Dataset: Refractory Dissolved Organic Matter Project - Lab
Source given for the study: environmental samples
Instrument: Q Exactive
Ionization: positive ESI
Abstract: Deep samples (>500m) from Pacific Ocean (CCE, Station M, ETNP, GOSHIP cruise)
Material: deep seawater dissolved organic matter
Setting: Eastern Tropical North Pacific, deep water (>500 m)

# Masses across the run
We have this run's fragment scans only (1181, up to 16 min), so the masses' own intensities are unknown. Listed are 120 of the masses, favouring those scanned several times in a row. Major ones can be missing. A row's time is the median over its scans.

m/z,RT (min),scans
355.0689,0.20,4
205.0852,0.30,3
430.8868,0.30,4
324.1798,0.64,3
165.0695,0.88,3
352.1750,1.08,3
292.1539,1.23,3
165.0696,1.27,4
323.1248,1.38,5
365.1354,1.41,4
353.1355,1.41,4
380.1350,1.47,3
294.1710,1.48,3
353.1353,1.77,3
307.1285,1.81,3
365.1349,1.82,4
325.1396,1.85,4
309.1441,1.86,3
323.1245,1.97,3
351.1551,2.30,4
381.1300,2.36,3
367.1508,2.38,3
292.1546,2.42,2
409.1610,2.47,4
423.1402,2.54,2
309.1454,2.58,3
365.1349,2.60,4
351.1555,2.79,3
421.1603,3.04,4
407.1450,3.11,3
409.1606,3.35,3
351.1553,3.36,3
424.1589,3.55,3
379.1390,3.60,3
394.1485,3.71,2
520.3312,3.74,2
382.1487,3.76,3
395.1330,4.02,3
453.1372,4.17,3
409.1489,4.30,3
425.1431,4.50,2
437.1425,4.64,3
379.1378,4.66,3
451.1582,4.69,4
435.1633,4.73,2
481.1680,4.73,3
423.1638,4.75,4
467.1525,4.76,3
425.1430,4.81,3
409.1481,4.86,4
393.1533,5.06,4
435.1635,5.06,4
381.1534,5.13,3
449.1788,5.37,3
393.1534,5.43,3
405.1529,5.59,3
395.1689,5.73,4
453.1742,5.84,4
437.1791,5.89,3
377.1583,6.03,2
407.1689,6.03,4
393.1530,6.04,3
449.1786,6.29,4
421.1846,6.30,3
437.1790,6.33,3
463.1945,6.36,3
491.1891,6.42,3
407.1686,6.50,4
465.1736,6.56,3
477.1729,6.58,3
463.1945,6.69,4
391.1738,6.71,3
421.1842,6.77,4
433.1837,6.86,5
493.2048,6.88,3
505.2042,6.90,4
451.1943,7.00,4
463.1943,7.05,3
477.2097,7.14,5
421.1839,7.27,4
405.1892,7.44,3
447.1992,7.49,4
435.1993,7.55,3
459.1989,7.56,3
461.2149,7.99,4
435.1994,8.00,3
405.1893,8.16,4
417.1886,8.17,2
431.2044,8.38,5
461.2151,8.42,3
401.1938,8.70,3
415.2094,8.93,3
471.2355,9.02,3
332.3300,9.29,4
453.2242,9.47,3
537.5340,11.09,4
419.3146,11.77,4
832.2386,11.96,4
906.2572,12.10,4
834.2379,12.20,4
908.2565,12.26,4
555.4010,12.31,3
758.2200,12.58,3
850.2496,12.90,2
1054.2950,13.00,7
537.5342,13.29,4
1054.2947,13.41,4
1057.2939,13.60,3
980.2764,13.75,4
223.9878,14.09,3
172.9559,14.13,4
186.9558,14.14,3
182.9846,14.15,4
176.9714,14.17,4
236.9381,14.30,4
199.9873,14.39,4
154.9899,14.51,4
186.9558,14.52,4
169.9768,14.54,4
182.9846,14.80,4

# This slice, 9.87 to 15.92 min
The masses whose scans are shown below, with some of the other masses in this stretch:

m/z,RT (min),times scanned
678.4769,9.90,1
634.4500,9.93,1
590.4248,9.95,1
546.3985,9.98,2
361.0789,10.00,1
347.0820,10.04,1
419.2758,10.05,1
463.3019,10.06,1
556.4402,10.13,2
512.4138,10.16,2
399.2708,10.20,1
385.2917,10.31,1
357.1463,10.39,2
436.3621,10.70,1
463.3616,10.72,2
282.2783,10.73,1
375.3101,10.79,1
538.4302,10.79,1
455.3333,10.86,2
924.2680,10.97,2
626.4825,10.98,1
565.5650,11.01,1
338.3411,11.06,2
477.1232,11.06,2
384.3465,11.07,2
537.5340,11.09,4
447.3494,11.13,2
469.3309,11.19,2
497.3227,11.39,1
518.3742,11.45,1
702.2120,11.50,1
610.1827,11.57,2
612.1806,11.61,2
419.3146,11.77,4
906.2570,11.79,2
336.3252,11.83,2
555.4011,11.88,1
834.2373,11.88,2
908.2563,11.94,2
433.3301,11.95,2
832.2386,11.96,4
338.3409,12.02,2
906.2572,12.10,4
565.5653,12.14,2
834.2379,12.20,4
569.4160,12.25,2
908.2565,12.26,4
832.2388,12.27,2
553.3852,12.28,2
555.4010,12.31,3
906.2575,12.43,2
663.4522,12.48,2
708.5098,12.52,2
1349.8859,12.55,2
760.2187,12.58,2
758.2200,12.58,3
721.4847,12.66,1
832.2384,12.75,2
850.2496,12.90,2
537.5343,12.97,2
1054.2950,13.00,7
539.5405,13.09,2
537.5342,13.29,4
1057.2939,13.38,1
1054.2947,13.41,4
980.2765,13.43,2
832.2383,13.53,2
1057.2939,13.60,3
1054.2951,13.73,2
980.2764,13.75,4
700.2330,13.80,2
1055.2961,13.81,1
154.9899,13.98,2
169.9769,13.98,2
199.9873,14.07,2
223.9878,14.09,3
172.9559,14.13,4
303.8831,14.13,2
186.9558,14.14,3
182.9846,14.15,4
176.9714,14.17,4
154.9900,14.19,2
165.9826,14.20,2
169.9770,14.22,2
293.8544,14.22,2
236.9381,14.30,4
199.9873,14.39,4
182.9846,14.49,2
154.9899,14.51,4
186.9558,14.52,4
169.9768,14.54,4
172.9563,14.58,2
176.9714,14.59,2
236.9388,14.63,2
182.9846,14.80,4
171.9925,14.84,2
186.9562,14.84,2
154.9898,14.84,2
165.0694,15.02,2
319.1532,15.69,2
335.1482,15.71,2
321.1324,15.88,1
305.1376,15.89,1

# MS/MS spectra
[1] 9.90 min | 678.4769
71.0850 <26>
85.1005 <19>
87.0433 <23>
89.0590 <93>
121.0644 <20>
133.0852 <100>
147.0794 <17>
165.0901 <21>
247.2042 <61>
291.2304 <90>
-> Ion formula C35H68NO11+; adduct and structure open.
Peak assignments: 71.0850 C5H11+ | 85.1005 C6H13+ | 87.0433 C4H7O2+ | 89.0590 C4H9O2+ | 121.0644 C8H9O+ | 133.0852 C6H13O3+ | 147.0794 C10H11O+ | 165.0901 C10H13O2+ | 247.2042 C17H27O+ | 291.2304 C19H31O2+

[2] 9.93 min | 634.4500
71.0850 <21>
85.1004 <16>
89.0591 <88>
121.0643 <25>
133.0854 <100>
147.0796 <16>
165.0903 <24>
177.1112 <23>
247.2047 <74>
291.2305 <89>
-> Ion formula C33H64NO10+; adduct and structure open.
Peak assignments: 71.0850 C5H11+ | 85.1004 C6H13+ | 89.0591 C4H9O2+ | 121.0643 C8H9O+ | 133.0854 C6H13O3+ | 147.0796 C10H11O+ | 165.0903 C10H13O2+ | 177.1112 C8H17O4+ | 247.2047 C17H27O+ | 291.2305 C19H31O2+

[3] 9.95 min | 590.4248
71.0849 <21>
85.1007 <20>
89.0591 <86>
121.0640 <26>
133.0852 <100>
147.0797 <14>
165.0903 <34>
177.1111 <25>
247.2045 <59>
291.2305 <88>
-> Ion formula C31H60NO9+; adduct and structure open.
Peak assignments: 71.0849 C5H11+ | 85.1007 C6H13+ | 121.0640 C8H9O+ | 147.0797 C10H11O+ | 165.0903 C10H13O2+ | 247.2045 C17H27O+ | 291.2305 C19H31O2+

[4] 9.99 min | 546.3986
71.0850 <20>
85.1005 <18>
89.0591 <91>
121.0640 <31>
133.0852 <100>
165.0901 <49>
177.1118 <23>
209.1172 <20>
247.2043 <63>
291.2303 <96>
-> [M+NH4]+ of C29H52O8; a weak lead is CCCCCCCCCc1ccc(OCCOCCOCCOCCOCCOCCOCCO)cc1 or something close to it. Likely class: Benzene and substituted derivatives.
Ranked candidates for C29H52O8 [M+NH4]+: 0.21 CCCCCCCCCc1ccc(OCCOCCOCCOCCOCCOCCOCCO)cc1 | 0.18 CCCCCCC(C)(C)c1ccc(OCCOCCOCCOCCOCCOCCOCCO)cc1 | 0.61 not listed
Peak assignments: 71.0850 C5H11+ | 85.1005 C6H13+ | 121.0640 C8H9O+ | 165.0901 C10H13O2+ | 209.1172 C12H17O3+ | 247.2043 C17H27O+ | 291.2303 C19H31O2+

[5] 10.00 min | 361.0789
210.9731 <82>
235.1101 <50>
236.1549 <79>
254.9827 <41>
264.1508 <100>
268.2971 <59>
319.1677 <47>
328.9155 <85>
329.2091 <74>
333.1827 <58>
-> Not annotated.

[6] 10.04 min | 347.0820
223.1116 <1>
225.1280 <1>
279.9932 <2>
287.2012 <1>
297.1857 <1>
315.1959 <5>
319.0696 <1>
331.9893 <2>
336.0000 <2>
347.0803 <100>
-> Unknown.

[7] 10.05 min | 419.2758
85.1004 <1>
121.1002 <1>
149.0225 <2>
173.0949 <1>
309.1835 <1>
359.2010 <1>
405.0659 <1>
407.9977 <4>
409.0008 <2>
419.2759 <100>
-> By mass alone: 121.1002 C9H13+, 85.1004 C6H13+.

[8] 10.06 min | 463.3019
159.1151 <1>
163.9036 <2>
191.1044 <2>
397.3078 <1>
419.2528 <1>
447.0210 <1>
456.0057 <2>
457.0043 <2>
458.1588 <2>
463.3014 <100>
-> Ion formula C25H44NaO6+; adduct and structure open. Another ion of the same compound would help confirm this.

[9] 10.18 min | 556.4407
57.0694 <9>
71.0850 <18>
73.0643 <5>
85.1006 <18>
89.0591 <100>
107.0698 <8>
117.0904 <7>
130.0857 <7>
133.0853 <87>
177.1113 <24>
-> Ion formula C28H62NO9+; adduct and structure open. Likely class: Organooxygen compounds.
Peak assignments: 57.0694 C4H9+ | 71.0850 C5H11+ | 73.0643 C4H9O+ | 85.1006 C6H13+ | 89.0591 C4H9O2+ | 107.0698 C4H11O3+ | 117.0904 C6H13O2+ | 133.0853 C6H13O3+ | 177.1113 C8H17O4+

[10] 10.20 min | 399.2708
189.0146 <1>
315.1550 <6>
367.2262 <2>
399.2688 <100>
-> Tentative composition C20H40NaO6+. Another ion of the same compound would help confirm this.

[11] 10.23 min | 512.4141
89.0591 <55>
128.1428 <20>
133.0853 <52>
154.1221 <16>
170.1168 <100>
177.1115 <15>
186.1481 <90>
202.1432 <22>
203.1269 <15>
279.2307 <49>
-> Tentative composition C26H58NO8+.
Peak assignments: 89.0591 C4H9O2+ | 133.0853 C6H13O3+ | 154.1221 C9H16NO+ | 170.1168 C9H16NO2+ | 177.1115 C8H17O4+ | 186.1481 C10H20NO2+ | 202.1432 C10H20NO3+ | 203.1269 C10H19O4+ | 279.2307 C18H31O2+

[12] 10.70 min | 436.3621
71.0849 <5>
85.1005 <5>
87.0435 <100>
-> Ion C23H50NO6+, likely [M+NH4]+ of C23H46O6; structure open.
Ranked candidates for C23H46O6 [M+NH4]+: 0.46 2-[2-[2-(2-tridecoxyethoxy)ethoxy]ethoxy]ethyl acetate, CCCCCCCCCCCCCOCCOCCOCCOCCOC(C)=O | 0.54 not listed
Peak assignments: 71.0849 C5H11+ | 85.1005 C6H13+ | 87.0435 C4H7O2+

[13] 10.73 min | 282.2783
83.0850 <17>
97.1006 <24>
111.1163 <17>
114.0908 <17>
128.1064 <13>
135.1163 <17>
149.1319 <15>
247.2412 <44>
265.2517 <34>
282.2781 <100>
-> Lipid FA 18:1 amide (C18H35NO, [M+H]+), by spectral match. The chain is known only by its carbons and double bonds.
Peak assignments: 83.0850 C6H11+ | 97.1006 C7H13+ | 111.1163 C8H15+ | 114.0908 C6H12NO+ | 128.1064 C7H14NO+ | 135.1163 C10H15+ | 149.1319 C11H17+ | 247.2412 C18H31+ | 265.2517 C18H33O+ | 282.2781 C18H36NO+ (precursor)

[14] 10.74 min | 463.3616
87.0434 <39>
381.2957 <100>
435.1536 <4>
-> Tentative composition C25H51O7+. This scan alone may not settle the call.

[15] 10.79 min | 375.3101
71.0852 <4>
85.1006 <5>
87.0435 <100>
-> Ion C21H43O5+, likely [M+H]+ of C21H42O5; structure open.
Ranked candidates for C21H42O5 [M+H]+: 0.28 2-[2-(2-tridecoxyethoxy)ethoxy]ethyl acetate, CCCCCCCCCCCCCOCCOCCOCCOC(C)=O | 0.03 nonyl 4-[2-(2-butoxyethoxy)ethoxy]butanoate, CCCCCCCCCOC(=O)CCCOCCOCCOCCCC | 0.69 not listed
Peak assignments: 71.0852 C5H11+ | 85.1006 C6H13+ | 87.0435 C4H7O2+

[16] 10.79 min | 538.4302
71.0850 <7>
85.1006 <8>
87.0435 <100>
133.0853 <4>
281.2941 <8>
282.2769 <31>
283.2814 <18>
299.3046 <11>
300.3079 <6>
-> Ion formula C28H60NO8+; adduct and structure open.
Peak assignments: 71.0850 C5H11+ | 85.1006 C6H13+ | 87.0435 C4H7O2+ | 282.2769 C18H36NO+

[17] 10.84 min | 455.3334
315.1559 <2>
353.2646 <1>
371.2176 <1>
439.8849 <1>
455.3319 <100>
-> Tentative composition C24H48NaO6+.

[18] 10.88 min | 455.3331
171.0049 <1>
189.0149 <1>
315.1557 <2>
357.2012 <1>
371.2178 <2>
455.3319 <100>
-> Tentative composition C24H48NaO6+.

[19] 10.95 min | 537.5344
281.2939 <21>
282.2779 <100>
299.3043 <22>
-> [M+H]+ of C34H68N2O2; probably N-[2-(hexadecanoylamino)ethyl]hexadecanamide, CCCCCCCCCCCCCCCC(=O)NCCNC(=O)CCCCCCCCCCCCCCC or a near isomer. Likely class: Fatty Acyls.
Peak assignments: 281.2939 C18H37N2+ | 282.2779 C18H36NO+ | 299.3043 C18H39N2O+

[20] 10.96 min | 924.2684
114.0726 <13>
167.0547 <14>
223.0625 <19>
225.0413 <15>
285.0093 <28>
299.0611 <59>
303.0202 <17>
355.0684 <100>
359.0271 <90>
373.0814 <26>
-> Reads as siloxane background ion.

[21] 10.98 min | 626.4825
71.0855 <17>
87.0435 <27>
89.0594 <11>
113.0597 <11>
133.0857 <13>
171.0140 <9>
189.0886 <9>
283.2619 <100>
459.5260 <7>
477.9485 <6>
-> Ion C32H68NO10+, likely [M+NH4]+ of C32H64O10; structure open. Likely class: Fatty Acyls.
Ranked candidates for C32H64O10 [M+NH4]+: 0.49 CCCCCCCCCCCCCCCC(=O)OCCOCCOCCOCCOCCOCCOCCOCCO | 0.51 not listed
Peak assignments: 71.0855 C5H11+ | 87.0435 C4H7O2+ | 89.0594 C4H9O2+ | 113.0597 C6H9O2+ | 133.0857 C6H13O3+ | 283.2619 C18H35O2+

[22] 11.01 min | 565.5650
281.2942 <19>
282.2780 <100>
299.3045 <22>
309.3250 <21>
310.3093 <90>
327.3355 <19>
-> [M+H]+ of C36H72N2O2; probably N-[2-(hexadecanoylamino)ethyl]octadecanamide, CCCCCCCCCCCCCCCCCC(=O)NCCNC(=O)CCCCCCCCCCCCCCC or a near isomer. Likely class: Fatty Acyls.
Peak assignments: 281.2942 C18H37N2+ | 282.2780 C18H36NO+ | 299.3045 C18H39N2O+ | 309.3250 C20H41N2+ | 310.3093 C20H40NO+ | 327.3355 C20H43N2O+

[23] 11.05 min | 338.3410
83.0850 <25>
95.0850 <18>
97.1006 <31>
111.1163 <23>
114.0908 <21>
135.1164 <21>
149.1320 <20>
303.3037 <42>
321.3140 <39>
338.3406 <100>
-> Ion formula C22H44NO+; adduct and structure open. Likely class: Fatty Acyls.
Peak assignments: 83.0850 C6H11+ | 95.0850 C7H11+ | 97.1006 C7H13+ | 111.1163 C8H15+ | 114.0908 C6H12NO+ | 135.1164 C10H15+ | 149.1320 C11H17+ | 303.3037 C22H39+ | 321.3140 C22H41O+ | 338.3406 C22H44NO+ (precursor)

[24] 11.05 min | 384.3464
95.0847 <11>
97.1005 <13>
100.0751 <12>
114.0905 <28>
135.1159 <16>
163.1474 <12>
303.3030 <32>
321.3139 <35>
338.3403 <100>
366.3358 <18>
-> Ion C23H46NO3+, likely [M+H]+ of C23H45NO3; structure open.
Peak assignments: 95.0847 C7H11+ | 97.1005 C7H13+ | 100.0751 C5H10NO+ | 114.0905 C6H12NO+ | 135.1159 C10H15+ | 163.1474 C12H19+ | 303.3030 C22H39+ | 321.3139 C22H41O+ | 338.3403 C22H44NO+ | 366.3358 C23H44NO2+

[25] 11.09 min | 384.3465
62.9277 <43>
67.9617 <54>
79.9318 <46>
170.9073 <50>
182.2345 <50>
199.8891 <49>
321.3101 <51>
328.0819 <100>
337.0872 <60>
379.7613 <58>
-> Tentative composition C23H46NO3+.

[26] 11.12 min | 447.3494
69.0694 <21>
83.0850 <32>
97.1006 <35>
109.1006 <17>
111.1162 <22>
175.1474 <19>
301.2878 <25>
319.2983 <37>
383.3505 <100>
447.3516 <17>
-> Tentative formulas, best first: C25H51O4S+, score 0.49. By mass alone: 111.1162 C8H15+, 109.1006 C8H13+, 97.1006 C7H13+, 83.0850 C6H11+, 69.0694 C5H9+.

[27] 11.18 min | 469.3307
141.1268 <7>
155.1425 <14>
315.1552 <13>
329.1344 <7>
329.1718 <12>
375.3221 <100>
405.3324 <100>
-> By mass alone: 155.1425 C10H19O+, 141.1268 C9H17O+.

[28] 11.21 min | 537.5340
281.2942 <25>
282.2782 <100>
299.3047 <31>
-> [M+H]+ of C34H68N2O2; probably N-[2-(hexadecanoylamino)ethyl]hexadecanamide, CCCCCCCCCCCCCCCC(=O)NCCNC(=O)CCCCCCCCCCCCCCC or a near isomer. Likely class: Fatty Acyls.
Peak assignments: 281.2942 C18H37N2+ | 282.2782 C18H36NO+ | 299.3047 C18H39N2O+

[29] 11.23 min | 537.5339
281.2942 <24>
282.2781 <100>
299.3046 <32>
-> [M+H]+ of C34H68N2O2; probably N-[2-(hexadecanoylamino)ethyl]hexadecanamide, CCCCCCCCCCCCCCCC(=O)NCCNC(=O)CCCCCCCCCCCCCCC or a near isomer. Likely class: Fatty Acyls.
Peak assignments: 281.2942 C18H37N2+ | 282.2781 C18H36NO+ | 299.3046 C18H39N2O+

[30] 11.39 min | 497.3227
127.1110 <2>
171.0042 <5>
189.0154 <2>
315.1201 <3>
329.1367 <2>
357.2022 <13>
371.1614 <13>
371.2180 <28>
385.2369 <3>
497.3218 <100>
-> Tentative composition C29H46NaO5+.
Peak assignments: 127.1110 C8H15O+ | 189.0154 C8H6NaO4+ | 315.1201 C16H20NaO5+ | 357.2022 C20H30NaO4+ | 371.2180 C21H32NaO4+ | 385.2369 C24H33O4+ | 497.3218 C29H46NaO5+ (precursor)

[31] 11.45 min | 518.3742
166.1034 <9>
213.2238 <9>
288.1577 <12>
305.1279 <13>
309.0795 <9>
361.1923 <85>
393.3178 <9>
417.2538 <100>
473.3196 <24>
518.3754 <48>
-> Tentative formulas, best first: C31H53NO3P+, score 0.10.

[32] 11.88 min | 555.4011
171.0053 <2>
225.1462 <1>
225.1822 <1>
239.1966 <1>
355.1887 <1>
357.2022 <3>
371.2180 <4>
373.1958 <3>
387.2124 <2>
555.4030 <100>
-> Tentative formulas, best first: C33H56NaO5+, score 0.29.

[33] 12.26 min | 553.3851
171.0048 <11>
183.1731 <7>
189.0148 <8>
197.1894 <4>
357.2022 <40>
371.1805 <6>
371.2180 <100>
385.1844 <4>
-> Tentative formulas, best first: C28H58O8P+, score 0.56; C33H54NaO5+, score 0.09. If right, neutral C28H57O8P, [M+H]+. Under C28H58O8P+: fragments: 371.2180 C16H36O7P+, 371.1805 C15H32O8P+, 357.2022 C15H34O7P+, 197.1894 C13H25O+, 189.0148 C3H10O7P+, 183.1731 C12H23O+, 171.0048 C3H8O6P+.

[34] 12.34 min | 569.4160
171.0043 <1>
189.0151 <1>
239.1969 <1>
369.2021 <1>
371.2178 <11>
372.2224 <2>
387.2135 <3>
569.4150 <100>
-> Ion C34H58NaO5+, likely [M+Na]+ of C34H58O5; structure open. Likely class: Benzene and substituted derivatives.
Peak assignments: 189.0151 C8H6NaO4+ | 239.1969 C13H28NaO2+ | 369.2021 C21H30NaO4+ | 371.2178 C21H32NaO4+ | 387.2135 C21H32NaO5+ | 569.4150 C34H58NaO5+ (precursor)

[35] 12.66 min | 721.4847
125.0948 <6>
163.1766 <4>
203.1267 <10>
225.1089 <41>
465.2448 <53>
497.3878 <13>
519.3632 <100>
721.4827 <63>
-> Ion C39H70NaO10+, likely [M+Na]+ of C39H70O10; structure open. Likely class: Glycerolipids.
Ranked candidates for C39H70O10 [M+Na]+: 0.16 CCCCCCCCCCCCCCCC(=O)OCC(COC(=O)CCCCCCCC(=O)OC)OC(=O)CCCCCCCC(=O)OC (in silico) | 0.05 CCCCCCCCCCCCCCCC(=O)OC(COC(=O)CCCCCCCC(=O)OC)COC(=O)CCCCCCCC(=O)OC (in silico) | 0.79 not listed
Peak assignments: 125.0948 C8H13O+ | 203.1267 C10H19O4+ | 225.1089 C10H18NaO4+ | 465.2448 C23H38NaO8+ | 519.3632 C29H52NaO6+ | 721.4827 C39H70NaO10+ (precursor)

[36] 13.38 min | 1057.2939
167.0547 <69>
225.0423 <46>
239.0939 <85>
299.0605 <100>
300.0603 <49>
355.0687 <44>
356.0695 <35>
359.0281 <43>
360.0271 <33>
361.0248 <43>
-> Reads as siloxane background ion.

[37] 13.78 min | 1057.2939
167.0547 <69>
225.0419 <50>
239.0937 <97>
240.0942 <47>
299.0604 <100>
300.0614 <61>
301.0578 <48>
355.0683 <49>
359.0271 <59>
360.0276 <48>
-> Reads as siloxane background ion.

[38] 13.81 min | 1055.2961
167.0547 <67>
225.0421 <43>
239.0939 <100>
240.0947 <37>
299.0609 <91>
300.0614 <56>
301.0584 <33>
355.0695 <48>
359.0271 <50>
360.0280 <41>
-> Reads as siloxane background ion.

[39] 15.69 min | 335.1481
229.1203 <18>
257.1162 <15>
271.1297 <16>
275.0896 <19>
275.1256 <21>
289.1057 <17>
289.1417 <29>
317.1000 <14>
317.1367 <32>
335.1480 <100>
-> Ion formula C18H23O6+; adduct and structure open.
Peak assignments: 257.1162 C16H17O3+ | 275.0896 C15H15O5+ | 275.1256 C16H19O4+ | 289.1057 C16H17O5+ | 289.1417 C17H21O4+ | 317.1367 C18H21O5+ | 335.1480 C18H23O6+ (precursor)

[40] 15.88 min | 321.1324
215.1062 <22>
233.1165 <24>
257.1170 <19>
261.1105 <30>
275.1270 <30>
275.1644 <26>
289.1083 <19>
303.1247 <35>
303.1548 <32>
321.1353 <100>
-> Mass differences fit CH2O2 to 275.1270, C2H4O2 to 261.1105, CH2O2 + H2O to 257.1170.

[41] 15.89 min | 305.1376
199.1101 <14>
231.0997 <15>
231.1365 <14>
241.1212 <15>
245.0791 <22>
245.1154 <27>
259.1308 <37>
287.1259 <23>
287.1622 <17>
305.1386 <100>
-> Ion formula C17H21O5+; adduct and structure open.
Peak assignments: 199.1101 C14H15O+ | 231.0997 C14H15O3+ | 231.1365 C15H19O2+ | 241.1212 C16H17O2+ | 245.0791 C14H13O4+ | 245.1154 C15H17O3+ | 259.1308 C16H19O3+ | 287.1259 C17H19O4+ | 305.1386 C17H21O5+ (precursor)

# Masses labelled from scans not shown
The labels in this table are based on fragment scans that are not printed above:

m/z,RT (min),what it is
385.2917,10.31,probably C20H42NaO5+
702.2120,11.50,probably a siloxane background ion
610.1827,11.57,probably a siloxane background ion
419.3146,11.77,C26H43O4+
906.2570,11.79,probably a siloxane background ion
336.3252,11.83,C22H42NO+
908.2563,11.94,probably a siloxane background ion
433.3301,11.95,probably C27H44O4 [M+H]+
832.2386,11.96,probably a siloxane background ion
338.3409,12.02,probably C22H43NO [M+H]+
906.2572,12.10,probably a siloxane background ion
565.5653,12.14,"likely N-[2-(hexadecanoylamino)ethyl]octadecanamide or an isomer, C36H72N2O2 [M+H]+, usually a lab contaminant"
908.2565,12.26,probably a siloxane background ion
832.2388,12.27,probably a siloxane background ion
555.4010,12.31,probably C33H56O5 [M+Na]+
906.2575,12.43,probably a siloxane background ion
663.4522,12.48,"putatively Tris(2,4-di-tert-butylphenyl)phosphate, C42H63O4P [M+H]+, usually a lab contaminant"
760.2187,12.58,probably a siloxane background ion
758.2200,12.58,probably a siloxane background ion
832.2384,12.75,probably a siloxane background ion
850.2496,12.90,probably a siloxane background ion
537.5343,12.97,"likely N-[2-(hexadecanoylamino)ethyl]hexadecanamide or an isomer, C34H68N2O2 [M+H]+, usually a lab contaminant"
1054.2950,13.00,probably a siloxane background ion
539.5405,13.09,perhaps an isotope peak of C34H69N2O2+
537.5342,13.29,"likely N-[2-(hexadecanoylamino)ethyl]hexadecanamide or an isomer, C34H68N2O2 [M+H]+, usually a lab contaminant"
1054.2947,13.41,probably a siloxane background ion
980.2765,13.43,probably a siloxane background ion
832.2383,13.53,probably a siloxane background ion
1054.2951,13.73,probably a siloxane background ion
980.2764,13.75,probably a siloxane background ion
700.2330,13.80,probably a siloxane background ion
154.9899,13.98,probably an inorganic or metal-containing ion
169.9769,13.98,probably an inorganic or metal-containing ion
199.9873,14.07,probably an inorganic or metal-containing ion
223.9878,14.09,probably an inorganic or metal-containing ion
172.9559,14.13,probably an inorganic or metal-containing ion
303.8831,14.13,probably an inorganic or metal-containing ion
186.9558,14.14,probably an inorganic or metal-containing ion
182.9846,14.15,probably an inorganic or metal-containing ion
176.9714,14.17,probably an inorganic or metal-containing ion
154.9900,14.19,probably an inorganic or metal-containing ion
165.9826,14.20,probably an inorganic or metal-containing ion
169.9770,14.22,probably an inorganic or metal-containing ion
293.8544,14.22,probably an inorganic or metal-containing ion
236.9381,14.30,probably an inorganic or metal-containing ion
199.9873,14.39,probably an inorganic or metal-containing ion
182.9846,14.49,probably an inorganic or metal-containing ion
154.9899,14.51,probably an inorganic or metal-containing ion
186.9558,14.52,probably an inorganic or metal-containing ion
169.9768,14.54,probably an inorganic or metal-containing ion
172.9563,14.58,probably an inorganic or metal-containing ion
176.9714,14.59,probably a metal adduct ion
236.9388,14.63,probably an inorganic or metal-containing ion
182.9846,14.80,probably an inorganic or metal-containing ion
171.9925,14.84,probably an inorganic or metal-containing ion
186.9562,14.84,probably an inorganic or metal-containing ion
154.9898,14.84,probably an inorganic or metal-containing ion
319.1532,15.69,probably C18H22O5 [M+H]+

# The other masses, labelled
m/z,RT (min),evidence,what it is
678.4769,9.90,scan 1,"C35H68NO11+, in a PEG-type series, so probably a contaminant"
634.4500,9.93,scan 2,"C33H64NO10+, in a PEG-type series, so probably a contaminant"
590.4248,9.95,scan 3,"C31H60NO9+, in a PEG-type series, so probably a contaminant"
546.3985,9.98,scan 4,"tentatively CCCCCCCCCc1ccc(OCCOCCOCCOCCOCCOCCOCCO)cc1 or an isomer, C29H52O8 [M+NH4]+, usually a lab contaminant"
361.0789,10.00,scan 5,unknown
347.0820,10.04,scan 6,unknown
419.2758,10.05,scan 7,unknown
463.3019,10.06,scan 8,probably C25H44NaO6+
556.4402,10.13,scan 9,C28H62NO9+
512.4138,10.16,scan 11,tentatively C26H58NO8+
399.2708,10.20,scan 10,tentatively C20H40NaO6+
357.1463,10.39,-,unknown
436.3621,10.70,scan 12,probably C23H46O6 [M+NH4]+
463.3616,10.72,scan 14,tentatively C25H51O7+
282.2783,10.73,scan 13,"putatively FA 18:1 amide, C18H35NO [M+H]+, usually a lab contaminant"
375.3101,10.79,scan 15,probably C21H42O5 [M+H]+
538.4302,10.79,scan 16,C28H60NO8+
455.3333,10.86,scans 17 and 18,tentatively C24H48NaO6+
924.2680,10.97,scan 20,probably a siloxane background ion
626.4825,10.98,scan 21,probably C32H64O10 [M+NH4]+
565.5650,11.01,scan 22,"likely N-[2-(hexadecanoylamino)ethyl]octadecanamide or an isomer, C36H72N2O2 [M+H]+, usually a lab contaminant"
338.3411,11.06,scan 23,C22H44NO+
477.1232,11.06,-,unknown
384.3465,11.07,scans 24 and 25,probably C23H45NO3 [M+H]+
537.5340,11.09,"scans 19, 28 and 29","likely N-[2-(hexadecanoylamino)ethyl]hexadecanamide or an isomer, C34H68N2O2 [M+H]+, usually a lab contaminant"
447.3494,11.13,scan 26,unknown
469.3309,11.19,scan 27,unknown
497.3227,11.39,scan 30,tentatively C29H46NaO5+
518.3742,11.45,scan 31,unknown
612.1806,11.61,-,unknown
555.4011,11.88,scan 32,unknown
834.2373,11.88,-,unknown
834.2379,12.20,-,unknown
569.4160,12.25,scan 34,probably C34H58O5 [M+Na]+
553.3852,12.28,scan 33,unknown
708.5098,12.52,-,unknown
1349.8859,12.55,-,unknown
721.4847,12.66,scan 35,probably C39H70O10 [M+Na]+
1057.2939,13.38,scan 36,probably a siloxane background ion
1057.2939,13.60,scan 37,probably a siloxane background ion
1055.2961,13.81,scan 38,probably a siloxane background ion
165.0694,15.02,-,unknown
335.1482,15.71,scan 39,C18H23O6+
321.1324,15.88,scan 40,unknown
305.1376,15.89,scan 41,C17H21O5+